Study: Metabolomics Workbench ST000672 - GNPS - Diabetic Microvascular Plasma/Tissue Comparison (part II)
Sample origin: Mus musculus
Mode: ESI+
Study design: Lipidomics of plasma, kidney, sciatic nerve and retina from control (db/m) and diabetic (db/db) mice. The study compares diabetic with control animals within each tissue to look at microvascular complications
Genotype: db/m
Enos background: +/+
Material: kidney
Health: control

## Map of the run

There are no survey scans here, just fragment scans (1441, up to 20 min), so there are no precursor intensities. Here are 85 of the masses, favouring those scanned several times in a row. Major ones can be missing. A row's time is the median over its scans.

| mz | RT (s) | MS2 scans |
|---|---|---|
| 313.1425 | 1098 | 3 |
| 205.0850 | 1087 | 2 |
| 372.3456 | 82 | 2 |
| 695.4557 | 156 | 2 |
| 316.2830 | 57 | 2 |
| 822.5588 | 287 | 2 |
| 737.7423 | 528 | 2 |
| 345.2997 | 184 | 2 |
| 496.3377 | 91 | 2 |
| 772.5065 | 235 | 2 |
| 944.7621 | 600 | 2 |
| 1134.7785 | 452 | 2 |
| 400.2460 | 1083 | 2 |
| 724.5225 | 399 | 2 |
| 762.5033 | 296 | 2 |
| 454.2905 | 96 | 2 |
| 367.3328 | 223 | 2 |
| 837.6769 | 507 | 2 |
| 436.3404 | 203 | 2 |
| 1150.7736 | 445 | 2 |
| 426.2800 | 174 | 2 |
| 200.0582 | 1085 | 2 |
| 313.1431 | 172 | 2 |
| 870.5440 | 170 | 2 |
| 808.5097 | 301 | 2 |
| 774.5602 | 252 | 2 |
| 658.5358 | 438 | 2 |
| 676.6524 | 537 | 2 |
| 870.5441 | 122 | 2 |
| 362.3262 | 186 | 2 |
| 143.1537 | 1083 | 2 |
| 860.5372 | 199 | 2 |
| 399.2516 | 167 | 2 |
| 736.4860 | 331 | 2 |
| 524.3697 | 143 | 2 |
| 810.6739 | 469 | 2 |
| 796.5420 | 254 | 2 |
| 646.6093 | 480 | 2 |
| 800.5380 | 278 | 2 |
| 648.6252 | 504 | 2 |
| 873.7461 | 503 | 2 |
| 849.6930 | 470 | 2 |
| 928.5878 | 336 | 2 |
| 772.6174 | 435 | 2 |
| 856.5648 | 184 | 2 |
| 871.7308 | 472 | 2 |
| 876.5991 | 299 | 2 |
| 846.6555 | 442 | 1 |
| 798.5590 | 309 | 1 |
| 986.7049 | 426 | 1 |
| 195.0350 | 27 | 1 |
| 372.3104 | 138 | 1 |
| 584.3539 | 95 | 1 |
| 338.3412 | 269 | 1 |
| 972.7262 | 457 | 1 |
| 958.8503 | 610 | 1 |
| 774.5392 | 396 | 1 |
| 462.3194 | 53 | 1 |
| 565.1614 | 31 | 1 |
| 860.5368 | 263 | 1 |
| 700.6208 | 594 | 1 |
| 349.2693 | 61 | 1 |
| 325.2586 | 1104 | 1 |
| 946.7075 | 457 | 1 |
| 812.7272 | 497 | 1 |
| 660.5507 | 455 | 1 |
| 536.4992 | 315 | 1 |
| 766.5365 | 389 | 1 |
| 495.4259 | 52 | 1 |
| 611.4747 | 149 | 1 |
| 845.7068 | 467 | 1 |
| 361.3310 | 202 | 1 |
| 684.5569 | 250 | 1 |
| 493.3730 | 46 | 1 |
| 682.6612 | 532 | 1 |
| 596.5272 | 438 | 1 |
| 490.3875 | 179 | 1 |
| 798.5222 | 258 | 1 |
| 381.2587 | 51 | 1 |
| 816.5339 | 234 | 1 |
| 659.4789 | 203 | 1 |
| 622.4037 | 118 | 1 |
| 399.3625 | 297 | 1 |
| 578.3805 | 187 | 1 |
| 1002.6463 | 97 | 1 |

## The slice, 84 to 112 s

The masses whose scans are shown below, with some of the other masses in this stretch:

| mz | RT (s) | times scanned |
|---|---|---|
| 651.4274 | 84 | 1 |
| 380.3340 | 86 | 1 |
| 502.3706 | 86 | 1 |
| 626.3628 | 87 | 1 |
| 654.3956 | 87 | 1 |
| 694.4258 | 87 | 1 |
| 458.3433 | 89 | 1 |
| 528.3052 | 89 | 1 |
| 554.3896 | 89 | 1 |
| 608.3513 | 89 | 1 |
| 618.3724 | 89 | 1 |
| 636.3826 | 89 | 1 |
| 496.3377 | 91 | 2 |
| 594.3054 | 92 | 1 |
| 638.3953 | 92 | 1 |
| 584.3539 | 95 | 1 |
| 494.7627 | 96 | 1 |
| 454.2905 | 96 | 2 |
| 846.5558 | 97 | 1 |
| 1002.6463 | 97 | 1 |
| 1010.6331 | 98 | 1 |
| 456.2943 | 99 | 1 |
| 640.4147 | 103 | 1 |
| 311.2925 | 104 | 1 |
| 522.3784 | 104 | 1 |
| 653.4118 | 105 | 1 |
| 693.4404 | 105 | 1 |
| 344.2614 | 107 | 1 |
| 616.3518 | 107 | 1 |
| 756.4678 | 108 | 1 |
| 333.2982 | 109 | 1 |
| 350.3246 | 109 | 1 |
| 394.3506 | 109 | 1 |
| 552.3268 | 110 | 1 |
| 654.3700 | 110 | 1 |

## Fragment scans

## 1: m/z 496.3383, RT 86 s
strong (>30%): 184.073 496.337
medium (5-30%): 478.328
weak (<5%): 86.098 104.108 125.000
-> [M+H]+ of LPC 16:0, C24H50NO7P (rule-based lipid annotation).
Annotated peaks:
  125.000: C2H6O4P+
  478.328: C24H49NO6P+
  496.337: C24H51NO7P+ (precursor)

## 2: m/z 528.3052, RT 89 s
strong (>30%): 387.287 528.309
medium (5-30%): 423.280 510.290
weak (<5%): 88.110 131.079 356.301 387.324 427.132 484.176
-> [M+H]+ of LPE 22:5, C27H46NO7P (rule-based lipid annotation). The chain is known only by its carbons and double bonds.
Annotated peaks:
  387.287: C25H39O3+
  528.309: C27H47NO7P+ (precursor)

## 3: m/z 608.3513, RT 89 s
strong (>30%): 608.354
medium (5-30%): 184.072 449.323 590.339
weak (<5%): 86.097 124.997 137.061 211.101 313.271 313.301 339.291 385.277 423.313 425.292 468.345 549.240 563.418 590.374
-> Tentative formulas, best first: C31H50N3O9+, score 0.15. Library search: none.

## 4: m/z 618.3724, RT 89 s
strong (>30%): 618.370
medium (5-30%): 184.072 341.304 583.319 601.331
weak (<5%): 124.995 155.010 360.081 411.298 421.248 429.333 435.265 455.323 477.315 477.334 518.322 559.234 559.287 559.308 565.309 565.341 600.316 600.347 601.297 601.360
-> Tentative composition C31H57NO9P+. Confidence 0.64. Likely class: Glycerophospholipids.
Annotated peaks:
  341.304: C21H41O3+
  477.315: C28H46O4P+
  518.322: C26H49NO7P+
  618.370: C31H57NO9P+ (precursor)

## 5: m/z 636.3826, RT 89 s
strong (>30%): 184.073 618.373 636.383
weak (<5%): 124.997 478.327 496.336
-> Tentative composition C31H59NO10P+.
Annotated peaks:
  496.336: C24H51NO7P+
  618.373: C31H57NO9P+
  636.383: C31H59NO10P+ (precursor)

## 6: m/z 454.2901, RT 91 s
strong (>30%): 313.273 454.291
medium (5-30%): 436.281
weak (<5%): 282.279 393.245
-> Lipid: LPE 16:0 (C21H44NO7P, [M+H]+). Branching and the place of the chain on the backbone are not determined.
Annotated peaks:
  313.273: C19H37O3+
  436.281: C21H43NO6P+
  454.291: C21H45NO7P+ (precursor)

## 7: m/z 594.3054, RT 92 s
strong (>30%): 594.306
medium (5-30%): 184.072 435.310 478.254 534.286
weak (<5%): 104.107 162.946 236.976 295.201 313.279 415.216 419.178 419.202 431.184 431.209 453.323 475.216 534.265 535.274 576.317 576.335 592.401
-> Losses from the precursor: C2H4O2 to 534.286. Low-mass fragments fit 104.107 C5H14NO+. Possible markers: 104.107 (choline). Formula: undetermined. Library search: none.

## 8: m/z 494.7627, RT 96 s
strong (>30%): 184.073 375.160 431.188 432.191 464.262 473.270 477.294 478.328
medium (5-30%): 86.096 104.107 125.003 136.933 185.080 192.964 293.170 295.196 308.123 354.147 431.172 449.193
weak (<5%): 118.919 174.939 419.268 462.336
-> Low-mass fragments fit 104.107 C5H14NO+, 86.096 C5H12N+. Formula: undetermined. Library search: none.

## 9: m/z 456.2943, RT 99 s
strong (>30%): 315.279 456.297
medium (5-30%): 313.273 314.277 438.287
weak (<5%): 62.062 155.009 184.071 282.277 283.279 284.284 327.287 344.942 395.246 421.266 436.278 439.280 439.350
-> Losses from the precursor: H2O to 438.287, C2H8NO4P to 315.279. Formula: undetermined. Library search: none.

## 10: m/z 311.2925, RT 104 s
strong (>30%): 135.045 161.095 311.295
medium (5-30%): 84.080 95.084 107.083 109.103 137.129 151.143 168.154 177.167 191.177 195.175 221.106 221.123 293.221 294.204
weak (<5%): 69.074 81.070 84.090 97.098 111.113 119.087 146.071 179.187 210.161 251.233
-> Low-mass fragments fit 84.080 C5H10N+, 81.070 C6H9+. Possible markers: 84.080 (lysine or pipecolate immonium). Formula: undetermined. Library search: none.

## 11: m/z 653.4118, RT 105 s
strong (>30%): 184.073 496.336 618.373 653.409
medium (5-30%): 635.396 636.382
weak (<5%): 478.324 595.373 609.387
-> Tentative composition C31H62N2O10P+.
Annotated peaks:
  595.373: C28H56N2O9P+
  618.373: C31H57NO9P+
  635.396: C31H60N2O9P+
  636.382: C31H59NO10P+
  653.409: C31H62N2O10P+ (precursor)

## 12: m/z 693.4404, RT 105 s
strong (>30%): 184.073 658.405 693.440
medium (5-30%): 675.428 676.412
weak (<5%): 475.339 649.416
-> Losses from the precursor: H2O + NH3 to 658.405. Tentative formulas, best first: C39H62N2NaO7+, score 0.52; C34H66N2O10P+, score 0.34; C36H61N4O9+, score 0.14. The first would be C39H62N2O7 as [M+Na]+. If C39H62N2NaO7+: fragment formulas: 676.412 C39H59NNaO7+, 675.428 C39H60N2NaO6+. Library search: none.

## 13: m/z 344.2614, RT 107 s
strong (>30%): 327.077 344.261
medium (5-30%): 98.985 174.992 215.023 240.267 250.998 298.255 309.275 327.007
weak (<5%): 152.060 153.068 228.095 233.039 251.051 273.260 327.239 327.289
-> Tentative composition C19H38NO2S+. Some main peaks are unassigned, so the spectrum may be mixed.

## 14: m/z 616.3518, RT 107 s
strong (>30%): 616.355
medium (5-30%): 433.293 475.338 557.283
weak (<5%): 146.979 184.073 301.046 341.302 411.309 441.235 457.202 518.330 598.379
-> The ion is C29H56NNaO9P+. Confidence 0.91. Likely class: Glycerophospholipids.
Annotated peaks:
  475.338: C27H48NaO5+
  557.283: C26H47NaO9P+
  616.355: C29H56NNaO9P+ (precursor)

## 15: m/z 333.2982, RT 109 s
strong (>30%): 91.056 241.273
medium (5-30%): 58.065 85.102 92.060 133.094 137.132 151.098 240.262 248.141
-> Tentative composition C19H41O4+. Another ion of the same compound would help confirm this.

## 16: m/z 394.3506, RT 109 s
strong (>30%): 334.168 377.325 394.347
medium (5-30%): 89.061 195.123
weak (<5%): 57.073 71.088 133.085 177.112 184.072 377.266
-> Ion C21H48NO5+, likely [M+NH4]+ of C21H44O5; structure open. Confidence 0.97. Likely class: Organooxygen compounds.
Annotated peaks:
  195.123: C8H19O5+
  377.325: C21H45O5+
Ranked candidates for C21H44O5 [M+NH4]+:
  2-[2-[2-(2-tridecoxyethoxy)ethoxy]ethoxy]ethanol, CCCCCCCCCCCCCOCCOCCOCCOCCO 46%
  2-[2-[2-[2-(11-methyldodecoxy)ethoxy]ethoxy]ethoxy]ethanol, CC(C)CCCCCCCCCCOCCOCCOCCOCCO 8%
  not listed 46%

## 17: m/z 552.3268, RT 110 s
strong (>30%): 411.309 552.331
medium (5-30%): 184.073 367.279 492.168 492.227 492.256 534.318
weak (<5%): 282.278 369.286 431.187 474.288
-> Tentative composition C26H51NO9P+. Confidence 0.74. Likely class: Glycerophospholipids.
Annotated peaks:
  411.309: C24H43O5+
  534.318: C26H49NO8P+
  552.331: C26H51NO9P+ (precursor)

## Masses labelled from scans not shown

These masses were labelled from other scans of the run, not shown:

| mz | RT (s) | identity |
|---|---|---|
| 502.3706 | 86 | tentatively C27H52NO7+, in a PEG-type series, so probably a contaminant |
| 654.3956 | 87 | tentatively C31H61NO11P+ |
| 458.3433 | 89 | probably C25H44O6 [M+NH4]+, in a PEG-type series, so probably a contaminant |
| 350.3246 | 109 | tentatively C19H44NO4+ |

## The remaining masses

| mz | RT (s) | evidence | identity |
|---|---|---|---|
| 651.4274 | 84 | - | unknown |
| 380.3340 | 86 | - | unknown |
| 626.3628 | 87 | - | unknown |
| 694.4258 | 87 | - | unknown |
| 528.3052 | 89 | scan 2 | LPE 22:5, C27H46NO7P [M+H]+ |
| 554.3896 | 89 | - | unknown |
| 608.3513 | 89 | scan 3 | unknown |
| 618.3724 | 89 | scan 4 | tentatively C31H57NO9P+ |
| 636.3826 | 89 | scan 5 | tentatively C31H59NO10P+ |
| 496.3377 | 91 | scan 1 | LPC 16:0, C24H50NO7P [M+H]+ |
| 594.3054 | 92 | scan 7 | unknown |
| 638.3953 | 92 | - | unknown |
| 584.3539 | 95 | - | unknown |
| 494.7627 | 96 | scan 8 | unknown |
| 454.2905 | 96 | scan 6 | LPE 16:0, C21H44NO7P [M+H]+ |
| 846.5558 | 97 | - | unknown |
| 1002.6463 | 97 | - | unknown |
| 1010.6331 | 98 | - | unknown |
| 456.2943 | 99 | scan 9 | unknown |
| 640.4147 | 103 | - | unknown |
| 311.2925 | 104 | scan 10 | unknown |
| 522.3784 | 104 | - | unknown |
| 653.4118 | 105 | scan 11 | tentatively C31H62N2O10P+ |
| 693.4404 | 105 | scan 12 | unknown |
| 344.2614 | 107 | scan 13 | tentatively C19H38NO2S+ (the spectrum may be mixed) |
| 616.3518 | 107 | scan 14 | C29H56NNaO9P+ |
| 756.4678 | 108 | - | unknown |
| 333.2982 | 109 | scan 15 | tentatively C19H41O4+ |
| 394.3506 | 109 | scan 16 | probably C21H44O5 [M+NH4]+ |
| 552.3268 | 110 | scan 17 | tentatively C26H51NO9P+ |
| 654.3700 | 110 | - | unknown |